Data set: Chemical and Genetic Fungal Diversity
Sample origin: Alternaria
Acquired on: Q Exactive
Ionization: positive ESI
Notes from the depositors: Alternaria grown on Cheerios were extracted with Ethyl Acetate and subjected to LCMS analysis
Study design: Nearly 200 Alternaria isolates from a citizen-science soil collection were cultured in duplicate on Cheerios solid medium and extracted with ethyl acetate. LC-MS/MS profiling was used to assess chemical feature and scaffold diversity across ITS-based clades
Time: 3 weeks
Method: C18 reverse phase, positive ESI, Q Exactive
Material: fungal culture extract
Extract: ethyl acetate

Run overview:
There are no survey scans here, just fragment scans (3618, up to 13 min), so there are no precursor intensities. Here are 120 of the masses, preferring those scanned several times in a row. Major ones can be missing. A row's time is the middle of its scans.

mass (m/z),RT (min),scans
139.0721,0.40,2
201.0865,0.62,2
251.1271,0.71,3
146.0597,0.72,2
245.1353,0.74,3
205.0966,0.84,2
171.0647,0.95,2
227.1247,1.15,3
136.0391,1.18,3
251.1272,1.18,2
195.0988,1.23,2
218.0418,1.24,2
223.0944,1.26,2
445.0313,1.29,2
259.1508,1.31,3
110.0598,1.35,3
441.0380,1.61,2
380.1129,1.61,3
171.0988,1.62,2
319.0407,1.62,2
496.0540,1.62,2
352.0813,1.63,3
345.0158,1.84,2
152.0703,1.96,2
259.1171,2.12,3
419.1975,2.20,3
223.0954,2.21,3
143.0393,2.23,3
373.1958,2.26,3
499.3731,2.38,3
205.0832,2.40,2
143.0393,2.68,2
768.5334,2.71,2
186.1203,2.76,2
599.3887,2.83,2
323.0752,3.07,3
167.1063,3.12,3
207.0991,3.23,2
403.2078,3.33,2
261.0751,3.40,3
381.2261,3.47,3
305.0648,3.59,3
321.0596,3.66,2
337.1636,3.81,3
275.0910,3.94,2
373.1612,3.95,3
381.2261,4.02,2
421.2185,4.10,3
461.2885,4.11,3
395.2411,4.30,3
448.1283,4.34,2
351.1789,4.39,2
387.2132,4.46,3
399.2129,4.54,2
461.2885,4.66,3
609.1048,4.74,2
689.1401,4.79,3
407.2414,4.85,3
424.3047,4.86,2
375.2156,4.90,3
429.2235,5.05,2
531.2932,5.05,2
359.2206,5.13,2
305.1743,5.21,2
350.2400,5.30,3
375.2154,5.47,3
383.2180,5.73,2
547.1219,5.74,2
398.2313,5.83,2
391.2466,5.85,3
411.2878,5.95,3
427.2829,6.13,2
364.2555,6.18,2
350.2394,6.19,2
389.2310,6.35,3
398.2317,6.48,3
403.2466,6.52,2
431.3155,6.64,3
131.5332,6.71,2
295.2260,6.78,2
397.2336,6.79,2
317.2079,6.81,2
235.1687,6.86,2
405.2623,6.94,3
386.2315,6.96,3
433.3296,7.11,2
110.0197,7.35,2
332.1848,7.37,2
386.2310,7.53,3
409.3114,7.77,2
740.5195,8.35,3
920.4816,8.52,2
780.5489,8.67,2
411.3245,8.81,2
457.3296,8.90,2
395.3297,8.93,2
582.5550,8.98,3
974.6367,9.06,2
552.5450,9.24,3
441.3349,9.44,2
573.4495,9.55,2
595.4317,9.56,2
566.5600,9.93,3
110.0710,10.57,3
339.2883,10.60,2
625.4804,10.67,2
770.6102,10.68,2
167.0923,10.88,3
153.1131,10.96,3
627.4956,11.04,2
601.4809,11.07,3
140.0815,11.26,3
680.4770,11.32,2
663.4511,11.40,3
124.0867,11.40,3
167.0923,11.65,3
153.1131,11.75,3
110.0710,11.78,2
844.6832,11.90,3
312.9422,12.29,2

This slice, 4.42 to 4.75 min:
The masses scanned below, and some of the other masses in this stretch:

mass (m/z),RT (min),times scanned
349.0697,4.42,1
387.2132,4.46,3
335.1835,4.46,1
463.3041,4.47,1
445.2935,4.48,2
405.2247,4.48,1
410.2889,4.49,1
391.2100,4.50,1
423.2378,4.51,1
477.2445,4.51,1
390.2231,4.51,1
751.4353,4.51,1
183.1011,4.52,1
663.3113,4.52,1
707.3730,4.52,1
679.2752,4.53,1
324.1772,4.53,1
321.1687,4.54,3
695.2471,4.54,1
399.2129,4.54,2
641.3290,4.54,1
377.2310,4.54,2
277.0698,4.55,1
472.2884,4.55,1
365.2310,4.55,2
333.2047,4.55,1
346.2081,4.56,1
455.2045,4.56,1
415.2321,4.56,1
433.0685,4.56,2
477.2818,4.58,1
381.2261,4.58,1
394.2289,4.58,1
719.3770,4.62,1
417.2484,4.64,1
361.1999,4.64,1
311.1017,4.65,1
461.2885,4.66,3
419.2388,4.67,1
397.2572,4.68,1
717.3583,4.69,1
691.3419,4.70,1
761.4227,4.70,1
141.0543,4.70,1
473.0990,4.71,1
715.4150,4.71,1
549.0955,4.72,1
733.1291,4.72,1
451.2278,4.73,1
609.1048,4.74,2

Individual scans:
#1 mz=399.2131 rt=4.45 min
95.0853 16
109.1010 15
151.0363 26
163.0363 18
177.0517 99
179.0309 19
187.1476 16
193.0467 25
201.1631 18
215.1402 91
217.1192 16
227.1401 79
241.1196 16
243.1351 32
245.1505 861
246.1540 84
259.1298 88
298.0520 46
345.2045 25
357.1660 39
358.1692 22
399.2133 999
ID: Likely formula C22H32O5 ([M+Na]+, ion C22H32NaO5+).
Peaks:
- 177.0517 C8H10NaO3+
- 215.1402 C13H20NaO+
- 227.1401 C14H20NaO+
- 245.1505 C14H22NaO2+
- 259.1298 C14H20NaO3+
- 357.1660 C19H26NaO5+ loss of C3H6
- 399.2133 C22H32NaO5+ (precursor)

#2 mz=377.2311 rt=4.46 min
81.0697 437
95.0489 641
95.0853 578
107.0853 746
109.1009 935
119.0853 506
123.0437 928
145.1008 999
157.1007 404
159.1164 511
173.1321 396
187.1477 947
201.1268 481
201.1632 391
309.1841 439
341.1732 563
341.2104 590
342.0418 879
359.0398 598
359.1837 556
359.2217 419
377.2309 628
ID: Comes out with scan 1, and the two masses fit one molecule, C22H32O5, as [M+Na]+ there and [M+H]+ here. That would make the ion C22H33O5+.
Peaks:
- 81.0697 C6H9+
- 95.0489 C6H7O+
- 95.0853 C7H11+
- 107.0853 C8H11+
- 109.1009 C8H13+
- 119.0853 C9H11+
- 123.0437 C7H7O2+
- 145.1008 C11H13+
- 157.1007 C12H13+
- 159.1164 C12H15+
- 173.1321 C13H17+
- 187.1477 C14H19+
- 201.1268 C14H17O+
- 201.1632 C15H21+
- 309.1841 C21H25O2+
- 341.2104 C22H29O3+ loss of 2 H2O
- 359.2217 C22H31O4+ loss of H2O
- 377.2309 C22H33O5+ (precursor)

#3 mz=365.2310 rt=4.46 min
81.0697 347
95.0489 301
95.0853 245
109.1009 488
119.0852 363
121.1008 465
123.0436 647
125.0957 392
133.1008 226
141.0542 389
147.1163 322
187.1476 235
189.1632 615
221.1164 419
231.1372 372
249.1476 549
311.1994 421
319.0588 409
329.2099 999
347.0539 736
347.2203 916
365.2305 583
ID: Likely formula C21H32O5 ([M+H]+, ion C21H33O5+).
Peaks:
- 81.0697 C6H9+
- 95.0489 C6H7O+
- 95.0853 C7H11+
- 109.1009 C8H13+
- 119.0852 C9H11+
- 123.0436 C7H7O2+
- 125.0957 C8H13O+
- 133.1008 C10H13+
- 141.0542 C7H9O3+
- 147.1163 C11H15+
- 187.1476 C14H19+
- 189.1632 C14H21+
- 221.1164 C13H17O3+
- 231.1372 C15H19O2+
- 249.1476 C15H21O3+
- 311.1994 C21H27O2+ loss of 3 H2O
- 329.2099 C21H29O3+ loss of 2 H2O
- 347.2203 C21H31O4+ loss of H2O
- 365.2305 C21H33O5+ (precursor)

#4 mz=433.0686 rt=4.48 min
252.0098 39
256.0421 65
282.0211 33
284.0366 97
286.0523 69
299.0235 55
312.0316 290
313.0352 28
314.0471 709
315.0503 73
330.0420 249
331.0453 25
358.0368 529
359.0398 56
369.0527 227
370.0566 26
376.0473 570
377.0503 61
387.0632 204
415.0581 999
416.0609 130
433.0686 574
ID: Likely iron adduct ion: FeC18H21N2O7+.

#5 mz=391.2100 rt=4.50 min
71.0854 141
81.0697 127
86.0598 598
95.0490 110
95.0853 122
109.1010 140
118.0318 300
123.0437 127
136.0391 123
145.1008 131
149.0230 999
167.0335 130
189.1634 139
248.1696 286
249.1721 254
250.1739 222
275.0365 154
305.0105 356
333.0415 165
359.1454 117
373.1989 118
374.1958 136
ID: Composition C22H31O6+; not identified further.

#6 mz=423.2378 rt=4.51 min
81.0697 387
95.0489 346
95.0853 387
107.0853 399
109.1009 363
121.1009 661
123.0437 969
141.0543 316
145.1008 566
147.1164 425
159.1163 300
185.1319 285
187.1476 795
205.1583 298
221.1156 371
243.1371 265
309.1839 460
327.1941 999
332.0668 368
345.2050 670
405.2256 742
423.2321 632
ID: Candidate ion formulas, none certain: C24H31N4O3+ 0.57; C23H35O7+ 0.43. The first would be C24H30N4O3 as [M+H]+. If C24H31N4O3+: assigned ions: 327.1941 C21H27O3+, 309.1839 C21H25O2+, 243.1371 C16H19O2+, 205.1583 C14H21O+, 187.1476 C14H19+, 185.1319 C14H17+, 159.1163 C12H15+, 147.1164 C11H15+, 145.1008 C11H13+, 141.0543 C7H9O3+, 123.0437 C7H7O2+, 109.1009 C8H13+, 107.0853 C8H11+, 95.0853 C7H11+, 95.0489 C6H7O+, 81.0697 C6H9+. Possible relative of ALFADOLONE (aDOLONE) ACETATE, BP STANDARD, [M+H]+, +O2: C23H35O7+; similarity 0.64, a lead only.

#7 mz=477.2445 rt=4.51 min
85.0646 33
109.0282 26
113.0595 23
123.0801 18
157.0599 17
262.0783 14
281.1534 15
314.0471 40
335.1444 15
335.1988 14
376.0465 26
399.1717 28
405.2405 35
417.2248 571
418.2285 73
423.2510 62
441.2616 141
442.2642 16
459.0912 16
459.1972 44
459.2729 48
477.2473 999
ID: Likely formula C24H38O8 ([M+Na]+, ion C24H38NaO8+).
Peaks:
- 85.0646 C5H9O+
- 109.0282 C6H5O2+
- 113.0595 C6H9O2+
- 417.2248 C22H34NaO6+ loss of C2H4O2
- 477.2473 C24H38NaO8+ (precursor)

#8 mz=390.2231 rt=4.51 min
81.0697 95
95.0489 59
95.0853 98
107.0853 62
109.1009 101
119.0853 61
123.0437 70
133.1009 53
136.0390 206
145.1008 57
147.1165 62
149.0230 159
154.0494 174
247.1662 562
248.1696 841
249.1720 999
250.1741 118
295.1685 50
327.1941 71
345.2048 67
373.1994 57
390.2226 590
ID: Ion formula probably C20H33NNaO5+. This ion alone may not settle the call.
Peaks:
- 81.0697 C6H9+
- 95.0489 C6H7O+
- 95.0853 C7H11+
- 107.0853 C8H11+
- 109.1009 C8H13+
- 119.0853 C9H11+
- 123.0437 C7H7O2+
- 133.1009 C10H13+
- 136.0390 C7H6NO2+
- 145.1008 C11H13+
- 147.1165 C11H15+
- 149.0230 C8H5O3+
- 154.0494 C7H8NO3+
- 247.1662 C14H24NaO2+
- 249.1720 C15H23NO2+•
- 295.1685 C20H23O2+
- 390.2226 C20H33NNaO5+ (precursor)

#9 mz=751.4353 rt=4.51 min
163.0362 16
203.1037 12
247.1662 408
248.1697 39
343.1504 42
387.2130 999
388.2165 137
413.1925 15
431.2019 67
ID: Candidate ion formulas, none certain: C42H64NaO10+ 0.11.

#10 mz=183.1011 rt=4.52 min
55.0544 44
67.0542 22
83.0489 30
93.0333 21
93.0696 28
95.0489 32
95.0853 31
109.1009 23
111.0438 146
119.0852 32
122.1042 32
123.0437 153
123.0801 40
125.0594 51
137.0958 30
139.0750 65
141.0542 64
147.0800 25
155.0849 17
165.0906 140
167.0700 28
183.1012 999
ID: Composition C10H15O3+; not identified further.
Peaks:
- 55.0544 C4H7+
- 67.0542 C5H7+
- 83.0489 C5H7O+
- 93.0333 C6H5O+ loss of C4H10O2
- 93.0696 C7H9+ loss of C3H6O3
- 95.0489 C6H7O+ loss of C4H8O2
- 95.0853 C7H11+ loss of C3H4O3
- 109.1009 C8H13+ loss of C2H2O3
- 111.0438 C6H7O2+ loss of C4H8O
- 119.0852 C9H11+ loss of CH2O2 + H2O
- 123.0437 C7H7O2+ loss of C3H8O
- 123.0801 C8H11O+ loss of C2H4O2
- 125.0594 C7H9O2+ loss of C3H6O
- 137.0958 C9H13O+ loss of CH2O2
- 139.0750 C8H11O2+ loss of C2H4O
- 141.0542 C7H9O3+ loss of C3H6
- 147.0800 C10H11O+ loss of 2 H2O
- 165.0906 C10H13O2+ loss of H2O
- 167.0700 C9H11O3+ loss of CH4
- 183.1012 C10H15O3+ (precursor)

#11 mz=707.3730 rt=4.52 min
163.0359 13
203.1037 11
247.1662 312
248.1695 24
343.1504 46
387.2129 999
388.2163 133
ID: Candidate ion formulas, none certain: C39H56NaO10+ 0.14.

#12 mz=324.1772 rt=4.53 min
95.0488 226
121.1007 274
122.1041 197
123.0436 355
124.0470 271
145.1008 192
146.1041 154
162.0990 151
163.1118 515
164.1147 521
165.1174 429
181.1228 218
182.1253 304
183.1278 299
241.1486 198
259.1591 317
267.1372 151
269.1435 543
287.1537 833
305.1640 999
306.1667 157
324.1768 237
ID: Ion formula probably C15H27NNaO5+. A better scan would help confirm this. Much of the strong signal is not assigned to this ion.

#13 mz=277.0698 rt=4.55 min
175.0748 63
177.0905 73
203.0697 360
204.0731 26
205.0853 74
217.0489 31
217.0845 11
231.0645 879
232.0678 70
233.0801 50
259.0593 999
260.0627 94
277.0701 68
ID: Likely formula C14H12O6 ([M+H]+, ion C14H13O6+).
Peaks:
- 175.0748 C11H11O2+
- 177.0905 C11H13O2+ loss of C3O4
- 203.0697 C12H11O3+ loss of C2H2O3
- 205.0853 C12H13O3+ loss of C2O3
- 231.0645 C13H11O4+ loss of CH2O2
- 233.0801 C13H13O4+ loss of CO2
- 259.0593 C14H11O5+ loss of H2O
- 277.0701 C14H13O6+ (precursor)

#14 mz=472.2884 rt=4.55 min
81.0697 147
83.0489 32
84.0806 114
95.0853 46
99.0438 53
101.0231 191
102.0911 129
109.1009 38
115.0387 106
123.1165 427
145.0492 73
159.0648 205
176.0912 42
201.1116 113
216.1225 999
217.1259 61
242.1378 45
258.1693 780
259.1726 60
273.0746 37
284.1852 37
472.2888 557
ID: Appears at about the same time as scan 7, and together they fit one molecule, C24H38O8, as [M+Na]+ there and [M+NH4]+ here. So this ion is probably C24H42NO8+.
Peaks:
- 81.0697 C6H9+
- 84.0806 C5H10N+
- 95.0853 C7H11+
- 99.0438 C5H7O2+
- 101.0231 C4H5O3+
- 102.0911 C5H12NO+
- 115.0387 C5H7O3+
- 123.1165 C9H15+
- 145.0492 C6H9O4+
- 159.0648 C7H11O4+
- 176.0912 C7H14NO4+
- 201.1116 C10H17O4+
- 216.1225 C10H18NO4+
- 242.1378 C12H20NO4+
- 258.1693 C13H24NO4+
- 472.2888 C24H42NO8+ (precursor)

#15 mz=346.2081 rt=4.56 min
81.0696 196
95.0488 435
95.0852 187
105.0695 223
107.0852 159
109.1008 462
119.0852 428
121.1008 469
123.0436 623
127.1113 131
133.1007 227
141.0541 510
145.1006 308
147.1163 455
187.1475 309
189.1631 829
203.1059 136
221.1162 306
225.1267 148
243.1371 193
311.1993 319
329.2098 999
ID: Fragments with one fitting formula: 147.1163 C11H15+, 145.1006 C11H13+, 141.0541 C7H9O3+, 133.1007 C10H13+, 127.1113 C8H15O+, 123.0436 C7H7O2+, 119.0852 C9H11+, 109.1008 C8H13+, 107.0852 C8H11+, 105.0695 C8H9+, 95.0852 C7H11+, 95.0488 C6H7O+, 81.0696 C6H9+.

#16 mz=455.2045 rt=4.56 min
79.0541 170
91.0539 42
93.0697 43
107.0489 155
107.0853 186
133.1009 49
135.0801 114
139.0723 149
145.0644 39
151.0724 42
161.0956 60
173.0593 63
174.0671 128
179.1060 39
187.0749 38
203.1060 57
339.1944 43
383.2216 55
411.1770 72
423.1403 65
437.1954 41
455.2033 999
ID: Ion formula probably C22H32KN4O4+. This ion alone may not settle the call.
Peaks:
- 79.0541 C6H7+
- 91.0539 C7H7+
- 93.0697 C7H9+
- 107.0489 C7H7O+
- 107.0853 C8H11+
- 133.1009 C10H13+
- 135.0801 C9H11O+
- 145.0644 C10H9O+
- 161.0956 C11H13O+
- 173.0593 C11H9O2+
- 174.0671 C9H13KN+
- 179.1060 C11H15O2+
- 187.0749 C12H11O2+
- 203.1060 C13H15O2+
- 339.1944 C18H28KN4+
- 411.1770 C20H28KN4O3+ loss of C2H4O
- 437.1954 C22H30KN4O3+ loss of H2O
- 455.2033 C22H32KN4O4+ (precursor)

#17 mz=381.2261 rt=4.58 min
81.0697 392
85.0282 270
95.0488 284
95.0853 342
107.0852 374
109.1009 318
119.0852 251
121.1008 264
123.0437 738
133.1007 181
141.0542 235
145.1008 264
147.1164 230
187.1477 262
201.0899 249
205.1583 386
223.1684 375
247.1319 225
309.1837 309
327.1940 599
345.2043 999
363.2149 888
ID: Composition C21H33O6+; not identified further.
Peaks:
- 81.0697 C6H9+
- 85.0282 C4H5O2+
- 95.0488 C6H7O+
- 95.0853 C7H11+
- 107.0852 C8H11+
- 109.1009 C8H13+
- 119.0852 C9H11+
- 123.0437 C7H7O2+
- 133.1007 C10H13+
- 141.0542 C7H9O3+
- 145.1008 C11H13+
- 147.1164 C11H15+
- 187.1477 C14H19+
- 201.0899 C13H13O2+
- 205.1583 C14H21O+
- 223.1684 C14H23O2+
- 247.1319 C15H19O3+
- 309.1837 C21H25O2+
- 327.1940 C21H27O3+ loss of 3 H2O
- 345.2043 C21H29O4+ loss of 2 H2O
- 363.2149 C21H31O5+ loss of H2O

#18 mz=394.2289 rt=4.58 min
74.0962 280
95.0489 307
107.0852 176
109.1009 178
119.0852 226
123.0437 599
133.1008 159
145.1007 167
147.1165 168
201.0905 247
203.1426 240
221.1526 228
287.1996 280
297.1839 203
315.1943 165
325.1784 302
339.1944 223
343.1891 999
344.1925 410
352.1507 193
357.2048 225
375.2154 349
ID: Ion formula probably C22H33O6+. What was isolated is the M+1 isotope of that ion.

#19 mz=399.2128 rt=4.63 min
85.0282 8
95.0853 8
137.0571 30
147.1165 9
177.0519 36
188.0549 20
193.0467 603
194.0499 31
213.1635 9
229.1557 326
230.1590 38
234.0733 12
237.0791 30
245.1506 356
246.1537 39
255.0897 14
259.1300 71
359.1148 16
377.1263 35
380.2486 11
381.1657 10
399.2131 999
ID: Likely formula C22H32O5 ([M+Na]+, ion C22H32NaO5+). A better scan would help confirm this.
Peaks:
- 137.0571 C6H10NaO2+
- 177.0519 C8H10NaO3+
- 193.0467 C8H10NaO4+
- 229.1557 C14H22NaO+
- 245.1506 C14H22NaO2+
- 259.1300 C14H20NaO3+
- 399.2131 C22H32NaO5+ (precursor)

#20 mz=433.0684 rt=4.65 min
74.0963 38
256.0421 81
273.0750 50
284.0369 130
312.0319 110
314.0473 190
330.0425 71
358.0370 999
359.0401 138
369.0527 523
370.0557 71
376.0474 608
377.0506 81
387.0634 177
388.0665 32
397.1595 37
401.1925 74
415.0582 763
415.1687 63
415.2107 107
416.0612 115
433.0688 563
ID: Likely iron adduct ion: FeC18H21N2O7+.

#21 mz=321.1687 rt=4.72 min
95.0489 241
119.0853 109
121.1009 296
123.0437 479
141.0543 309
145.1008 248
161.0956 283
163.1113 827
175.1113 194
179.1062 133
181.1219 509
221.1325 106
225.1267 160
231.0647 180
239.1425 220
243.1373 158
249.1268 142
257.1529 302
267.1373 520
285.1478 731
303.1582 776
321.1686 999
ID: Likely formula C18H24O5 ([M+H]+, ion C18H25O5+).
Peaks:
- 95.0489 C6H7O+
- 119.0853 C9H11+
- 123.0437 C7H7O2+
- 141.0543 C7H9O3+
- 145.1008 C11H13+
- 161.0956 C11H13O+
- 163.1113 C11H15O+
- 175.1113 C12H15O+
- 179.1062 C11H15O2+
- 181.1219 C11H17O2+
- 221.1325 C17H17+
- 225.1267 C16H17O+
- 239.1425 C17H19O+
- 243.1373 C16H19O2+ loss of C2H6O3
- 249.1268 C18H17O+
- 257.1529 C17H21O2+ loss of CH2O2 + H2O
- 267.1373 C18H19O2+ loss of 3 H2O
- 285.1478 C18H21O3+ loss of 2 H2O
- 303.1582 C18H23O4+ loss of H2O
- 321.1686 C18H25O5+ (precursor)
Structure candidates for C18H24O5 [M+H]+, most likely first:
- CC12CCC3C(CCC4(O)C(O)C(=O)C=CC34O)C1CCC2=O: 4%
- Tricycloalternarene L, CC(CCC(=O)O)C1=CCC2(C)OC3=C(CC12)C(=O)CCC3O: 3%
- Tricycloalternarene a, CC(CCC(=O)O)C1=CCC2(C)OC3=C(CC12)C(=O)C(O)CC3: 3%
- other: 90%

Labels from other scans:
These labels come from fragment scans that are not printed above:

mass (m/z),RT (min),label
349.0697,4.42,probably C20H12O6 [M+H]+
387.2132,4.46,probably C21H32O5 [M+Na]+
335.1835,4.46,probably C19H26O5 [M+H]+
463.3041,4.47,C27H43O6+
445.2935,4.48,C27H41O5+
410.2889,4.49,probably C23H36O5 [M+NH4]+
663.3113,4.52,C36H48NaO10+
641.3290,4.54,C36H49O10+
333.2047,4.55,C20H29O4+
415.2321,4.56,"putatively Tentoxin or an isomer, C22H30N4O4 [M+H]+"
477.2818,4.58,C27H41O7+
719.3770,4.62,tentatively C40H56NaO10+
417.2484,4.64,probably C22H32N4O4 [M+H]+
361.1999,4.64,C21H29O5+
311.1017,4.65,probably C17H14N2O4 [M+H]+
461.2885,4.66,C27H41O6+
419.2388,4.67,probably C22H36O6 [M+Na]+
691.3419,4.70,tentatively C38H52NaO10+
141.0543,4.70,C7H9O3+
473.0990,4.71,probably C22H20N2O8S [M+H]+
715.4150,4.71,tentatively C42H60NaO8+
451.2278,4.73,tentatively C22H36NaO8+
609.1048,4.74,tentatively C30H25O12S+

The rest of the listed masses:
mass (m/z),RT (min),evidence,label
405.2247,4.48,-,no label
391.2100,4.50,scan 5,probably C22H31O6+
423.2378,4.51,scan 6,no label
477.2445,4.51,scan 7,probably C24H38O8 [M+Na]+
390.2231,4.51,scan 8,tentatively C20H33NNaO5+
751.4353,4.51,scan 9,no label
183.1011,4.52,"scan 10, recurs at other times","C10H15O3+ (perhaps background, or a peak's tail)"
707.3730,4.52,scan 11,no label
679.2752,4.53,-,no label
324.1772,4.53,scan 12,tentatively C15H27NNaO5+ (the spectrum may be mixed)
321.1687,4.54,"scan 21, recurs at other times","probably C18H24O5 [M+H]+ (perhaps background, or a peak's tail)"
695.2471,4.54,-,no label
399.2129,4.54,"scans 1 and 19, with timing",probably [M+Na]+ of the molecule that gives 377.2310 (C22H32O5)
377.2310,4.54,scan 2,probably C22H32O5 [M+H]+
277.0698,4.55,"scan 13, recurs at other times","probably C14H12O6 [M+H]+ (perhaps background, or a peak's tail)"
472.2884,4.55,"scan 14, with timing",probably [M+NH4]+ of the molecule that gives 477.2445 (C24H38O8)
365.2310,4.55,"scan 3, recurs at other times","probably C21H32O5 [M+H]+ (perhaps background, or a peak's tail)"
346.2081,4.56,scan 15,no label
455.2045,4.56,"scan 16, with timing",probably [M+K]+ of the molecule that gives 417.2484 (C22H32N4O4)
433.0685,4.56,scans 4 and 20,probably an iron adduct ion
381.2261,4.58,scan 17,C21H33O6+
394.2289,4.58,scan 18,perhaps an isotope peak of C22H33O6+
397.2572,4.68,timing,probably [M+H]+ of the molecule that gives 419.2388 (C22H36O6)
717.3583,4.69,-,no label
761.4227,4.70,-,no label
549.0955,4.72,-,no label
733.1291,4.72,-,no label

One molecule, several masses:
- At 4.51 min, 2 masses probably come from one molecule, C24H38O8: 477.2445 [M+Na]+ and 472.2884 [M+NH4]+.
- At 4.54 min, 2 masses probably come from one molecule, C22H32O5: 377.2310 [M+H]+ and 399.2129 [M+Na]+.
- At 4.64 min, 2 masses probably come from one molecule, C22H32N4O4: 417.2484 [M+H]+ and 455.2045 [M+K]+.
- At 4.67 min, 2 masses probably come from one molecule, C22H36O6: 419.2388 [M+Na]+ and 397.2572 [M+H]+.